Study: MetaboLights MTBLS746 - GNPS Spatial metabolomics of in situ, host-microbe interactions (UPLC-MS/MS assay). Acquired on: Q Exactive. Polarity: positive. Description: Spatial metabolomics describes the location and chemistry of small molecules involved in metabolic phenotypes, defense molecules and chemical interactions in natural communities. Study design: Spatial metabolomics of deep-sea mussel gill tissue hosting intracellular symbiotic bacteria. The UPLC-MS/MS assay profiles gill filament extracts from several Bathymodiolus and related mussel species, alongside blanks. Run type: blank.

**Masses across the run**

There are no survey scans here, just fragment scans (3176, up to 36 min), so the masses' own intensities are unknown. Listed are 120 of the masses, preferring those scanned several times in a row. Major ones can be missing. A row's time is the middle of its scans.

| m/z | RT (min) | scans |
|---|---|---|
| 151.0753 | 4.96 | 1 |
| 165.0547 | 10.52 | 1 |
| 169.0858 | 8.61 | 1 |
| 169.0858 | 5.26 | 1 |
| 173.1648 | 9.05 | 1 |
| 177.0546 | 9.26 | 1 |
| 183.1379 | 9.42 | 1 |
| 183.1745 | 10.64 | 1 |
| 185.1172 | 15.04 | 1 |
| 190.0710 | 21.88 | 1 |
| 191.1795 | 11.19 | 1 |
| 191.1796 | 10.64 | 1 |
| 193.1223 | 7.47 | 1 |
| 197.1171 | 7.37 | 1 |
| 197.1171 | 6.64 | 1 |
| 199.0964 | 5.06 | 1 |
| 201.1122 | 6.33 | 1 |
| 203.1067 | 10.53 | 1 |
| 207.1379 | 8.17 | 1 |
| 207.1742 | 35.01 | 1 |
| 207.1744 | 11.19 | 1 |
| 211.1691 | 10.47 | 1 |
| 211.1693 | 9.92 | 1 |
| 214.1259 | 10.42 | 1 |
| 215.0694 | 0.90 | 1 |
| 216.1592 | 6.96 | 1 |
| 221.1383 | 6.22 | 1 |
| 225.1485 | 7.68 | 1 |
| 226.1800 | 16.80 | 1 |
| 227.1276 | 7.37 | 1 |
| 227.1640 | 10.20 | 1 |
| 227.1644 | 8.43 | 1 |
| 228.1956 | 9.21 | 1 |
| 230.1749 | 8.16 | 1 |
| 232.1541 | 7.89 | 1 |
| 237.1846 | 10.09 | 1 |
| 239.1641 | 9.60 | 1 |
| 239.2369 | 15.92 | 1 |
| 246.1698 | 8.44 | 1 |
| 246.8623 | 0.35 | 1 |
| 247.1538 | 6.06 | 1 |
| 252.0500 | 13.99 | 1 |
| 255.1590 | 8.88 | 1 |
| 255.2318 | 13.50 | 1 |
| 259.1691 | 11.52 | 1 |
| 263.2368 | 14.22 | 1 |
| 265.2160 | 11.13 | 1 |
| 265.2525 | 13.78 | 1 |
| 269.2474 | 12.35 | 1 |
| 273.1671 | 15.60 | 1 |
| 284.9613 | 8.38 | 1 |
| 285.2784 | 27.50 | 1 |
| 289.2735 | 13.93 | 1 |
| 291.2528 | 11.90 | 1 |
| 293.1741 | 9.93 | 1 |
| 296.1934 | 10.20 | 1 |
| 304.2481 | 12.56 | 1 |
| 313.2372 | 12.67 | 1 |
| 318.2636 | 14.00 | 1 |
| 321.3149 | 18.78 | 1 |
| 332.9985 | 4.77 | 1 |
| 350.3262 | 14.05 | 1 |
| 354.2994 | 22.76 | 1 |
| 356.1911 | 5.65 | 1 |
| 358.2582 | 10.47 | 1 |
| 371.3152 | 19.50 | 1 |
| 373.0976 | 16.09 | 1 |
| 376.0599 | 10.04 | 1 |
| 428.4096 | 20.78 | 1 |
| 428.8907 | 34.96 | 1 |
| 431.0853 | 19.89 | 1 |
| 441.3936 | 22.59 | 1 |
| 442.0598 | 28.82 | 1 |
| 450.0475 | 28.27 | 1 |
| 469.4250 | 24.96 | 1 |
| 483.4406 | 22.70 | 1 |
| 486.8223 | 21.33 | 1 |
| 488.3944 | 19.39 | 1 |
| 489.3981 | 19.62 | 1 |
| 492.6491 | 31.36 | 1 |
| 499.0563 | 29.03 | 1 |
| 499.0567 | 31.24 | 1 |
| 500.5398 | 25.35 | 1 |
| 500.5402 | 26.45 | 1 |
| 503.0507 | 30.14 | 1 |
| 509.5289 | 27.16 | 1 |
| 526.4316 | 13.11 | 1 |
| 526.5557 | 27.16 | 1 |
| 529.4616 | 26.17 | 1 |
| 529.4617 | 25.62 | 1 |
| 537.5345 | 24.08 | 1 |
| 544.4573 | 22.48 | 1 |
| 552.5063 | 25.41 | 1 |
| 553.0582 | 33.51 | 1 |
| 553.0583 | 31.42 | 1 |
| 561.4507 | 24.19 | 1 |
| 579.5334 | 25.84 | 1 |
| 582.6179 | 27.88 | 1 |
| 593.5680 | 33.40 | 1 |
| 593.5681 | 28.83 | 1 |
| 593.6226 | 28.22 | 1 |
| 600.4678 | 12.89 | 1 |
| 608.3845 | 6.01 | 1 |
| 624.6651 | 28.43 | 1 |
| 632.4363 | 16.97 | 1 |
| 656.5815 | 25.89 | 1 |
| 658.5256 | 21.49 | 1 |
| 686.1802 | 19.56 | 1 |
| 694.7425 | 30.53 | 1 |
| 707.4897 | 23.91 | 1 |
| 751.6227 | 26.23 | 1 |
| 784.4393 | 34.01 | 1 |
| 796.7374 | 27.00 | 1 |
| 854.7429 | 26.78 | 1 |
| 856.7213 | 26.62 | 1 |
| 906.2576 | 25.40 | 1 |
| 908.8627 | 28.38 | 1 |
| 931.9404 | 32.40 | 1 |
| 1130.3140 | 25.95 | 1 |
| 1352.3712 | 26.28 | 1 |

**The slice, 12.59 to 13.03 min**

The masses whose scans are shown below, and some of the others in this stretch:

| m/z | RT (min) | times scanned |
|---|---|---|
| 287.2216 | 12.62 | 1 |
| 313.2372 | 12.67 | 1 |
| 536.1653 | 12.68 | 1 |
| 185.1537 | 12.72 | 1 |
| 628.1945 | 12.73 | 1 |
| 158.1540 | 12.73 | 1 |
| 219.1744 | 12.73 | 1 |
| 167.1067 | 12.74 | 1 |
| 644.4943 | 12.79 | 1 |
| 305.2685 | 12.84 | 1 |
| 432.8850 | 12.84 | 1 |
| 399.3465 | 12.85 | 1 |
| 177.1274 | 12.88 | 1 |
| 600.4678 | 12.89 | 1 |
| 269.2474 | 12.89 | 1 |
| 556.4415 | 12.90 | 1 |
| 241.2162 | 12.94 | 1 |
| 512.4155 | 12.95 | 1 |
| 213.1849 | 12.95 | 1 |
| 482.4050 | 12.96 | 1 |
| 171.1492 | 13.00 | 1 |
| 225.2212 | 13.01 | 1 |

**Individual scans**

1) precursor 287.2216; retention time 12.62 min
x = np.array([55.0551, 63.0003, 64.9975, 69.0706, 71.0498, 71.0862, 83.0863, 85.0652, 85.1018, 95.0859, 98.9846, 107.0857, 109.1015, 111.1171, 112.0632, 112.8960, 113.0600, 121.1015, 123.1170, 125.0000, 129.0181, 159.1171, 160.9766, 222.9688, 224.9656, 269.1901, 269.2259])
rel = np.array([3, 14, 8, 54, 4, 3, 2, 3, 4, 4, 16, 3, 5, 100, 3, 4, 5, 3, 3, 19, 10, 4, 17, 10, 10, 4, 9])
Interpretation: [M+H]+ of C16H30O4; best candidate, uncertain: 2,2,4-Trimethyl-1,3-pentadienol diisobutyrate, CC(C)C(=O)OCC(C)(C)C(OC(=O)C(C)C)C(C)C.
Peaks:
69.0706: C5H9+
85.1018: C6H13+
95.0859: C7H11+ loss of C9H20O4
109.1015: C8H13+ loss of C8H18O4
111.1171: C8H15+ loss of C8H16O4
113.0600: C6H9O2+ loss of C10H22O2
Chance of each structure for C16H30O4 [M+H]+:
2,2,4-Trimethyl-1,3-pentadienol diisobutyrate, CC(C)C(=O)OCC(C)(C)C(OC(=O)C(C)C)C(C)C, p=0.54
dipropyl 2,3-di(propan-2-yl)butanedioate, CCCOC(=O)C(C(C)C)C(C(=O)OCCC)C(C)C, p=0.04
dipropyl 2,3-dipropylbutanedioate, CCCOC(=O)C(CCC)C(CCC)C(=O)OCCC, p=0.03
2,4,4-trimethylpentane-1,3-diyl bis(2-methylpropanoate), CC(C)C(=O)OCC(C)C(OC(=O)C(C)C)C(C)(C)C, p=0.03
not listed, p=0.36

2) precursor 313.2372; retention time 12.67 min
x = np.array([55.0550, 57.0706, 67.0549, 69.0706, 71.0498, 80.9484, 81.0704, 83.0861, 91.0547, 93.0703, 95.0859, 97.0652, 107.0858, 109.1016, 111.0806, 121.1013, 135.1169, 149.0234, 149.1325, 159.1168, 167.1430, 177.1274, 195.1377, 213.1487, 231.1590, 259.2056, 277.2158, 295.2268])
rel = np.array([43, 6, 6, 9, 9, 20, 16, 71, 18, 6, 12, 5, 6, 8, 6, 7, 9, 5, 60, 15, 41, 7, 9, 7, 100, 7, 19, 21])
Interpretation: Composition C18H33O4+; not identified further.
Peaks:
55.0550: C4H7+
57.0706: C4H9+
67.0549: C5H7+
69.0706: C5H9+
71.0498: C4H7O+
81.0704: C6H9+
83.0861: C6H11+
91.0547: C7H7+
93.0703: C7H9+
95.0859: C7H11+
97.0652: C6H9O+
107.0858: C8H11+
109.1016: C8H13+
111.0806: C7H11O+
121.1013: C9H13+ loss of C9H20O4
135.1169: C10H15+ loss of C8H18O4
149.1325: C11H17+ loss of C7H16O4
159.1168: C12H15+
167.1430: C11H19O+ loss of C7H14O3
195.1377: C12H19O2+ loss of C6H14O2
213.1487: C12H21O3+ loss of C6H12O
231.1590: C12H23O4+ loss of C6H10
259.2056: C18H27O+ loss of 3 H2O
277.2158: C18H29O2+ loss of 2 H2O
295.2268: C18H31O3+ loss of H2O

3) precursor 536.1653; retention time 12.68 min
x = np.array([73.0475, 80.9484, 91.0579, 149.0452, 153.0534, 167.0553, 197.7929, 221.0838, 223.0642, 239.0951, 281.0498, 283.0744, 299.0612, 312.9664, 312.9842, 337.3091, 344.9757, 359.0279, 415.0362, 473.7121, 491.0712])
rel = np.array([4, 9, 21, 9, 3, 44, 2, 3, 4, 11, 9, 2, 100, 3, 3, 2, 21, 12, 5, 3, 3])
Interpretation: Reads as siloxane background ion.

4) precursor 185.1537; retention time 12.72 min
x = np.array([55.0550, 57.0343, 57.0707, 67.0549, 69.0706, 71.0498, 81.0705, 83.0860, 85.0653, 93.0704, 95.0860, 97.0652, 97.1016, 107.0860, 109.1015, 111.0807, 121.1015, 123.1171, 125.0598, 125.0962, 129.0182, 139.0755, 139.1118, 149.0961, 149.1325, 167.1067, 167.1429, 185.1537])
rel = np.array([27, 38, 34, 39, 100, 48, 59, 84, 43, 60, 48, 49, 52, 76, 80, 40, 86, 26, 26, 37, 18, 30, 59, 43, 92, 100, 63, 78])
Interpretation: Composition C11H21O2+; not identified further.
Peaks:
55.0550: C4H7+ loss of C7H14O2
57.0343: C3H5O+ loss of C8H16O
57.0707: C4H9+ loss of C7H12O2
67.0549: C5H7+ loss of C6H14O2
69.0706: C5H9+ loss of C6H12O2
71.0498: C4H7O+ loss of C7H14O
81.0705: C6H9+ loss of C5H12O2
83.0860: C6H11+ loss of C5H10O2
85.0653: C5H9O+ loss of C6H12O
93.0704: C7H9+
95.0860: C7H11+ loss of C4H10O2
97.0652: C6H9O+ loss of C5H12O
97.1016: C7H13+ loss of C4H8O2
107.0860: C8H11+
109.1015: C8H13+ loss of C3H8O2
111.0807: C7H11O+ loss of C4H10O
121.1015: C9H13+
123.1171: C9H15+ loss of C2H6O2
125.0962: C8H13O+ loss of C3H8O
139.1118: C9H15O+ loss of C2H6O
149.1325: C11H17+ loss of 2 H2O
167.1429: C11H19O+ loss of H2O
185.1537: C11H21O2+ (precursor)

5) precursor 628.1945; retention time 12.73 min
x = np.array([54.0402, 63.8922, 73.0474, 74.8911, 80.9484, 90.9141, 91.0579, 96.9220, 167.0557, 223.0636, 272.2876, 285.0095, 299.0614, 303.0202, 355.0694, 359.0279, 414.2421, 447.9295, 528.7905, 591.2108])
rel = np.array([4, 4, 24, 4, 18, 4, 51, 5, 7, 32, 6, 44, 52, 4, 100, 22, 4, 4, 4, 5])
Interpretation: Reads as siloxane background ion.

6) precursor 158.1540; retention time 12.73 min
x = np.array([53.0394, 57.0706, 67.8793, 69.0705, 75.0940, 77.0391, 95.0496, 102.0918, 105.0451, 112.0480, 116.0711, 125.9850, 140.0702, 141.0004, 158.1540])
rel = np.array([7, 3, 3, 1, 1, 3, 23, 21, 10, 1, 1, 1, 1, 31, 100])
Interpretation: C9H20NO+; most likely C9H19NO as [M+H]+. No structure assigned.

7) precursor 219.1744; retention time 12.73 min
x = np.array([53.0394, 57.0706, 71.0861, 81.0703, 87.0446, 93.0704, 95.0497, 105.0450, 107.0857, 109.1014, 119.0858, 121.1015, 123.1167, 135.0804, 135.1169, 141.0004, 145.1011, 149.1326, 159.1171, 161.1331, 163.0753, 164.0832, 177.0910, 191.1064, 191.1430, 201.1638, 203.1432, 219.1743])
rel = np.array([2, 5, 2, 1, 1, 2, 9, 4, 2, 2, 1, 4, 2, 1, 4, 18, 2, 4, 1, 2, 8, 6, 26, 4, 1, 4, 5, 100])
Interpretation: Composition C15H23O+; not identified further.

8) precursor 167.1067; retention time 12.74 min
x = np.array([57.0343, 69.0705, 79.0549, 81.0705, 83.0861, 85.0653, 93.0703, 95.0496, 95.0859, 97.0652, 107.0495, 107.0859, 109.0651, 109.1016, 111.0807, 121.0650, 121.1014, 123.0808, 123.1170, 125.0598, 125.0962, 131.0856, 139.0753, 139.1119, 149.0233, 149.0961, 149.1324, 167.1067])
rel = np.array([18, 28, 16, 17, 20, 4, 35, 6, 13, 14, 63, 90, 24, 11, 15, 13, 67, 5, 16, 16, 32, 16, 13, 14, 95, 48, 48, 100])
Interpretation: Composition C10H15O2+; not identified further. May be an in-source fragment.
Peaks:
57.0343: C3H5O+ loss of C7H10O
69.0705: C5H9+ loss of C5H6O2
79.0549: C6H7+ loss of C4H8O2
81.0705: C6H9+ loss of C4H6O2
83.0861: C6H11+ loss of C4H4O2
85.0653: C5H9O+ loss of C5H6O
93.0703: C7H9+ loss of C3H6O2
95.0496: C6H7O+ loss of C4H8O
95.0859: C7H11+ loss of C3H4O2
97.0652: C6H9O+ loss of C4H6O
107.0495: C7H7O+ loss of C3H8O
107.0859: C8H11+ loss of C2H4O2
109.0651: C7H9O+ loss of C3H6O
109.1016: C8H13+ loss of C2H2O2
111.0807: C7H11O+ loss of C3H4O
121.0650: C8H9O+ loss of C2H6O
121.1014: C9H13+ loss of CH2O2
123.0808: C8H11O+ loss of C2H4O
123.1170: C9H15+ loss of CO2
125.0598: C7H9O2+ loss of C3H6
125.0962: C8H13O+ loss of C2H2O
131.0856: C10H11+ loss of 2 H2O
139.0753: C8H11O2+ loss of C2H4
139.1119: C9H15O+ loss of CO
149.0961: C10H13O+ loss of H2O
167.1067: C10H15O2+ (precursor)

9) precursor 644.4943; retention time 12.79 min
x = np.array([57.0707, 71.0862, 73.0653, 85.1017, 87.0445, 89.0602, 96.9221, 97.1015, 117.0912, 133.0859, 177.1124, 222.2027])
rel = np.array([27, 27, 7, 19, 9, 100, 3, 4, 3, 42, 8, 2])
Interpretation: [M+NH4]+ of C32H66O11; a weak lead is CCCCCCCCCCCCOCCOCCOCCOCCOCCOCCOCCOCCOCCOCCO or something close to it.
Peaks:
57.0707: C4H9+
71.0862: C5H11+
73.0653: C4H9O+
85.1017: C6H13+
87.0445: C4H7O2+
89.0602: C4H9O2+
133.0859: C6H13O3+
177.1124: C8H17O4+

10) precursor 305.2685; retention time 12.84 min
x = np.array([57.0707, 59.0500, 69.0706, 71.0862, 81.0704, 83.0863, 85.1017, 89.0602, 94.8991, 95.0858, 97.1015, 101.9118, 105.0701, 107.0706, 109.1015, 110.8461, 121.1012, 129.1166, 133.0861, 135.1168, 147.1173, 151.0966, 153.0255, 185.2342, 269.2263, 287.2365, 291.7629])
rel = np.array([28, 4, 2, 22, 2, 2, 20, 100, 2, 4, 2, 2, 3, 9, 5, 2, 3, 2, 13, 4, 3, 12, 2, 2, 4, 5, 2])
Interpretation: [M+H]+ of C17H36O4; a weak lead is 2-[2-(2-undecoxyethoxy)ethoxy]ethanol, CCCCCCCCCCCOCCOCCOCCO or something close to it. Class: Organooxygen compounds.
Peaks:
57.0707: C4H9+
71.0862: C5H11+
85.1017: C6H13+
107.0706: C4H11O3+ loss of C13H26O
109.1015: C8H13+
135.1168: C10H15+
151.0966: C6H15O4+ loss of C11H22

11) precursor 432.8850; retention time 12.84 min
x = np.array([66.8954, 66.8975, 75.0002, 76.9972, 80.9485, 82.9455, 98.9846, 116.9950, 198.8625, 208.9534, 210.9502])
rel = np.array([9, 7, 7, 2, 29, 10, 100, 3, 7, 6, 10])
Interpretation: Reads as inorganic or metal-containing ion.

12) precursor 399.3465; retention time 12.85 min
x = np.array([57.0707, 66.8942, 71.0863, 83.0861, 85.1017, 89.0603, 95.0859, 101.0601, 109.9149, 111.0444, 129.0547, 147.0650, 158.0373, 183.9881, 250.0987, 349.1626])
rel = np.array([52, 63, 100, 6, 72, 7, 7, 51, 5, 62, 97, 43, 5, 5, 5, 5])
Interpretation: C24H47O4+; most likely C24H46O4 as [M+H]+. No structure assigned. Class: Fatty Acyls.
Peaks:
57.0707: C4H9+
71.0863: C5H11+
83.0861: C6H11+
85.1017: C6H13+
95.0859: C7H11+
101.0601: C5H9O2+
111.0444: C6H7O2+
129.0547: C6H9O3+
147.0650: C6H11O4+
Chance of each structure for C24H46O4 [M+H]+:
bis(7-methyloctyl) hexanedioate, CC(C)CCCCCCOC(=O)CCCCC(=O)OCCCCCCC(C)C, p=0.16
dinonyl hexanedioate, CCCCCCCCCOC(=O)CCCCC(=O)OCCCCCCCCC, p=0.03
not listed, p=0.81

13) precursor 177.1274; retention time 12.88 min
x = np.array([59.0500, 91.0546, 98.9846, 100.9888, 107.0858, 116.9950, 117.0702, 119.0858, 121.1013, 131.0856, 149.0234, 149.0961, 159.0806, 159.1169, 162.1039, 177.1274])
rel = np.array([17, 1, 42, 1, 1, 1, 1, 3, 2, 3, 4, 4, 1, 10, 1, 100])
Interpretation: Composition C12H17O+; not identified further.

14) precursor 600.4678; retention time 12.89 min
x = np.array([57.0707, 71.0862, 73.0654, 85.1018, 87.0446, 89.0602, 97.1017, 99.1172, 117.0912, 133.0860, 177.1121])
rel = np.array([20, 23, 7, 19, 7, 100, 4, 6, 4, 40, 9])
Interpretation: C30H62O10, seen as [M+NH4]+. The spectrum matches Polidocanol, CCCCCCCCCCCCOCCOCCOCCOCCOCCOCCOCCOCCOCCO (MSI level 2). Chain isomers are possible.
Peaks:
57.0707: C4H9+
71.0862: C5H11+
73.0654: C4H9O+
85.1018: C6H13+
87.0446: C4H7O2+
89.0602: C4H9O2+
97.1017: C7H13+
99.1172: C7H15+
117.0912: C6H13O2+
133.0860: C6H13O3+
177.1121: C8H17O4+

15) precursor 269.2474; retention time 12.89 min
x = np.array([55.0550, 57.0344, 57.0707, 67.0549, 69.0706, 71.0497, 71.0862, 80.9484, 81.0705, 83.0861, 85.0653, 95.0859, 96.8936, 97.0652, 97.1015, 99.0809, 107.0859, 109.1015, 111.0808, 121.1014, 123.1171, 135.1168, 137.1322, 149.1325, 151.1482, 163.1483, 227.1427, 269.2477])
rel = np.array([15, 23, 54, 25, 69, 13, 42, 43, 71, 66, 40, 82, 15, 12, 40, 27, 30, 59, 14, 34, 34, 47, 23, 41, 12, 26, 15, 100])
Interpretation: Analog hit: FA 18:1 | [M+H]+ | delta -14.0157 | -CH2. So [M+H]+ of C17H32O2. Most simply one CH2 fewer (demethylated form or lower homolog), position undetermined. Treat the relationship as a lead only.
Peaks:
55.0550: C4H7+
57.0344: C3H5O+
57.0707: C4H9+
67.0549: C5H7+
69.0706: C5H9+
71.0497: C4H7O+ loss of C13H26O
71.0862: C5H11+ loss of C12H22O2
81.0705: C6H9+ loss of C11H24O2
83.0861: C6H11+ loss of C11H22O2
85.0653: C5H9O+ loss of C12H24O
95.0859: C7H11+ loss of C10H22O2
97.0652: C6H9O+ loss of C11H24O
97.1015: C7H13+ loss of C10H20O2
99.0809: C6H11O+ loss of C11H22O
107.0859: C8H11+
109.1015: C8H13+ loss of C9H20O2
111.0808: C7H11O+ loss of C10H22O
121.1014: C9H13+
123.1171: C9H15+ loss of C8H18O2
135.1168: C10H15+
137.1322: C10H17+ loss of C7H16O2
151.1482: C11H19+ loss of C6H14O2
269.2477: C17H33O2+ (precursor)

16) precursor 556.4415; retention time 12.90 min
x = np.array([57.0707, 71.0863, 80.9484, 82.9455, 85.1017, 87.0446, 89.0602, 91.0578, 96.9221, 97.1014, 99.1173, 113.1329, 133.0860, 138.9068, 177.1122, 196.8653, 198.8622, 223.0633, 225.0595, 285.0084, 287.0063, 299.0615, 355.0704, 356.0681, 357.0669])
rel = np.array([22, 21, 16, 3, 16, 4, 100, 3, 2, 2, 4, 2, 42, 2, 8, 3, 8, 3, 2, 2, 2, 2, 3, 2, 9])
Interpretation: C28H62NO9+; most likely C28H58O9 as [M+NH4]+. No structure assigned. Class: Organooxygen compounds.
Peaks:
57.0707: C4H9+
71.0863: C5H11+
85.1017: C6H13+
89.0602: C4H9O2+
133.0860: C6H13O3+
177.1122: C8H17O4+
Chance of each structure for C28H58O9 [M+NH4]+:
Octaethylene glycol monododecyl ether, CCCCCCCCCCCCOCCOCCOCCOCCOCCOCCOCCOCCO, p=0.56
not listed, p=0.44

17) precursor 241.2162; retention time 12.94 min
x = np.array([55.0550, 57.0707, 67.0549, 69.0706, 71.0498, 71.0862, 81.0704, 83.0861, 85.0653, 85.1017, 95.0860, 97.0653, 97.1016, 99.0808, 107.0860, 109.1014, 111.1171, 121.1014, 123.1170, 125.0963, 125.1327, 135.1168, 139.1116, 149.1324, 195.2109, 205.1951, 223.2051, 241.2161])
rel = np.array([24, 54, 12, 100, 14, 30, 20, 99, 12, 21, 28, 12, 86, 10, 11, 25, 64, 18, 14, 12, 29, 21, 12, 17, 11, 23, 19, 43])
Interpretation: Level 3: related to FA 14:1, with +CH2 (+14.0157 Da). Ion C15H29O2+, neutral C15H28O2. Most simply one more CH2 (methylated form or homolog), position undetermined. The link is tentative.
Peaks:
55.0550: C4H7+ loss of C11H22O2
57.0707: C4H9+ loss of C11H20O2
67.0549: C5H7+ loss of C10H22O2
69.0706: C5H9+ loss of C10H20O2
71.0498: C4H7O+ loss of C11H22O
71.0862: C5H11+ loss of C10H18O2
81.0704: C6H9+ loss of C9H20O2
83.0861: C6H11+ loss of C9H18O2
85.0653: C5H9O+ loss of C10H20O
85.1017: C6H13+ loss of C9H16O2
95.0860: C7H11+ loss of C8H18O2
97.0653: C6H9O+ loss of C9H20O
97.1016: C7H13+ loss of C8H16O2
99.0808: C6H11O+ loss of C9H18O
107.0860: C8H11+
109.1014: C8H13+ loss of C7H16O2
111.1171: C8H15+ loss of C7H14O2
121.1014: C9H13+
123.1170: C9H15+ loss of C6H14O2
125.0963: C8H13O+ loss of C7H16O
125.1327: C9H17+ loss of C6H12O2
139.1116: C9H15O+ loss of C6H14O
205.1951: C15H25+ loss of 2 H2O
241.2161: C15H29O2+ (precursor)

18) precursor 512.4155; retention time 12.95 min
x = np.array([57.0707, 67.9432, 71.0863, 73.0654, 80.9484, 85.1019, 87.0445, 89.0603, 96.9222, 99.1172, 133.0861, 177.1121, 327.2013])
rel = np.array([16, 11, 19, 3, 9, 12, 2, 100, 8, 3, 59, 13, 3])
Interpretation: [M+NH4]+ of C26H54O8; a weak lead is Dodecylheptaglycol, CCCCCCCCCCCCOCCOCCOCCOCCOCCOCCOCCO or something close to it. Class: Organooxygen compounds.
Peaks:
57.0707: C4H9+
71.0863: C5H11+
85.1019: C6H13+
89.0603: C4H9O2+
133.0861: C6H13O3+
177.1121: C8H17O4+
Chance of each structure for C26H54O8 [M+NH4]+:
Dodecylheptaglycol, CCCCCCCCCCCCOCCOCCOCCOCCOCCOCCOCCO, p=0.32
not listed, p=0.68

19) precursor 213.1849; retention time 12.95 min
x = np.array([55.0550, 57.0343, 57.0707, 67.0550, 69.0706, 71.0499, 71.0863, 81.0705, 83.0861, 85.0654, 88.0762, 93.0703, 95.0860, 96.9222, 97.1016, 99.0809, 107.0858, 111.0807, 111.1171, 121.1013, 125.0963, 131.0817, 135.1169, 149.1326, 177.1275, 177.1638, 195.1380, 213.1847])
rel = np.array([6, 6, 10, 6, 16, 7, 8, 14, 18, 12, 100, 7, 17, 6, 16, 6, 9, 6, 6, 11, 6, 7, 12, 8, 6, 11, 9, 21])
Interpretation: C13H25O2+; most likely C13H24O2 as [M+H]+. No structure assigned.
Peaks:
55.0550: C4H7+ loss of C9H18O2
57.0343: C3H5O+ loss of C10H20O
57.0707: C4H9+ loss of C9H16O2
67.0550: C5H7+ loss of C8H18O2
69.0706: C5H9+ loss of C8H16O2
71.0499: C4H7O+ loss of C9H18O
71.0863: C5H11+ loss of C8H14O2
81.0705: C6H9+ loss of C7H16O2
83.0861: C6H11+ loss of C7H14O2
85.0654: C5H9O+ loss of C8H16O
93.0703: C7H9+
95.0860: C7H11+ loss of C6H14O2
97.1016: C7H13+ loss of C6H12O2
99.0809: C6H11O+ loss of C7H14O
107.0858: C8H11+
111.0807: C7H11O+ loss of C6H14O
111.1171: C8H15+ loss of C5H10O2
125.0963: C8H13O+ loss of C5H12O
135.1169: C10H15+
149.1326: C11H17+
177.1638: C13H21+ loss of 2 H2O
213.1847: C13H25O2+ (precursor)

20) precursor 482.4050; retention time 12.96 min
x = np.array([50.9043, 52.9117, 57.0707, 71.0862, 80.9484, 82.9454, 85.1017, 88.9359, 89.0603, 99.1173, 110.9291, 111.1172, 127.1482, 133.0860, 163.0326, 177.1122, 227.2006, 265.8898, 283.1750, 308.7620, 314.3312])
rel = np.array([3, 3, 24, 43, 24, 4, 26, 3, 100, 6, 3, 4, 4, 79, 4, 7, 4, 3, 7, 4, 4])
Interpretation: C25H56NO7+; most likely C25H52O7 as [M+NH4]+. No structure assigned. Class: Organooxygen compounds.
Peaks:
57.0707: C4H9+
71.0862: C5H11+
85.1017: C6H13+
99.1173: C7H15+
127.1482: C9H19+
283.1750: C12H27O7+ loss of C13H29N

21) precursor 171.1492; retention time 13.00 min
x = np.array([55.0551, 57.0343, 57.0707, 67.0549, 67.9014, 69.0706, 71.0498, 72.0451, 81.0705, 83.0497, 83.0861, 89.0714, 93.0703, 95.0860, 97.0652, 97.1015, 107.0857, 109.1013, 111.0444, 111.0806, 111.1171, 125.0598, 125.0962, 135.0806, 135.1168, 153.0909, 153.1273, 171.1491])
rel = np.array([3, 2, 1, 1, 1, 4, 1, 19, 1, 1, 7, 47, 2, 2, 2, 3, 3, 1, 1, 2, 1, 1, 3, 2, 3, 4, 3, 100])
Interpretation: [M+H]+ of C9H18N2O; a weak lead is 3-Cyclohexyl-1,1-dimethylurea, CN(C)C(=O)NC1CCCCC1 or something close to it.
Peaks:
55.0551: C4H7+ loss of C5H12N2O
69.0706: C5H9+ loss of C4H10N2O
72.0451: C3H6NO+ loss of C6H13N
83.0861: C6H11+ loss of C3H8N2O
89.0714: C3H9N2O+ loss of C6H10
93.0703: C7H9+
95.0860: C7H11+ loss of C2H8N2O
97.0652: C6H9O+ loss of C3H10N2
97.1015: C7H13+ loss of C2H6N2O
107.0857: C8H11+
125.0962: C8H13O+ loss of CH6N2
171.1491: C9H19N2O+ (precursor)
Chance of each structure for C9H18N2O [M+H]+:
3-Cyclohexyl-1,1-dimethylurea, CN(C)C(=O)NC1CCCCC1, p=0.30
not listed, p=0.70

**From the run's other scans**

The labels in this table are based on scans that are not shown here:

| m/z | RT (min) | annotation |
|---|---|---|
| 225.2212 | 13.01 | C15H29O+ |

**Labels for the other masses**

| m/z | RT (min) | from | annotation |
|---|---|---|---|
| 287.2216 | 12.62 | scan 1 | tentatively 2,2,4-Trimethyl-1,3-pentadienol diisobutyrate, C16H30O4 [M+H]+, usually a lab contaminant |
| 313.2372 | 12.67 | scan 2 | C18H33O4+ |
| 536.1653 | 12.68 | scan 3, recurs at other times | probably a siloxane background ion (perhaps background, or a peak's tail) |
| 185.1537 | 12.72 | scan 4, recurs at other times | C11H21O2+ (perhaps background, or a peak's tail) |
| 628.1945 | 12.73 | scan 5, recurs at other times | probably a siloxane background ion (perhaps background, or a peak's tail) |
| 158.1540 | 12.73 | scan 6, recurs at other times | probably C9H19NO [M+H]+ (perhaps background, or a peak's tail) |
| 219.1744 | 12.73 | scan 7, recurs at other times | probably C15H23O+ (perhaps background, or a peak's tail) |
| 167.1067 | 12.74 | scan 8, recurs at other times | C10H15O2+ (perhaps background, or a peak's tail) |
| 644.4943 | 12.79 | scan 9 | tentatively CCCCCCCCCCCCOCCOCCOCCOCCOCCOCCOCCOCCOCCOCCO or an isomer, C32H66O11 [M+NH4]+, usually a lab contaminant |
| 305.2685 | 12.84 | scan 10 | tentatively 2-[2-(2-undecoxyethoxy)ethoxy]ethanol or an isomer, C17H36O4 [M+H]+, usually a lab contaminant |
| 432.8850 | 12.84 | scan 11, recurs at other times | probably an inorganic or metal-containing ion (perhaps background, or a peak's tail) |
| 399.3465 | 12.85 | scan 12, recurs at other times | probably C24H46O4 [M+H]+ (perhaps background, or a peak's tail) |
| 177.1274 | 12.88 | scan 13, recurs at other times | probably C12H17O+ (perhaps background, or a peak's tail) |
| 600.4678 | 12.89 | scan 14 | putatively Polidocanol or an isomer, C30H62O10 [M+NH4]+, usually a lab contaminant |
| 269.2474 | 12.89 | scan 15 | probably C17H32O2 [M+H]+ |
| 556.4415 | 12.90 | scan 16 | probably C28H58O9 [M+NH4]+, in a PEG-type series, so probably a contaminant |
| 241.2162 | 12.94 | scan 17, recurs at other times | C15H29O2+ (perhaps background, or a peak's tail) |
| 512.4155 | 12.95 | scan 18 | tentatively Dodecylheptaglycol or an isomer, C26H54O8 [M+NH4]+, usually a lab contaminant |
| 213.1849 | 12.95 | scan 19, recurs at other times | probably C13H24O2 [M+H]+ (perhaps background, or a peak's tail) |
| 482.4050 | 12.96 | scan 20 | probably C25H52O7 [M+NH4]+, in a PEG-type series, so probably a contaminant |
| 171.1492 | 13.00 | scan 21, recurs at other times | tentatively 3-Cyclohexyl-1,1-dimethylurea or an isomer, C9H18N2O [M+H]+ (perhaps background, or a peak's tail) |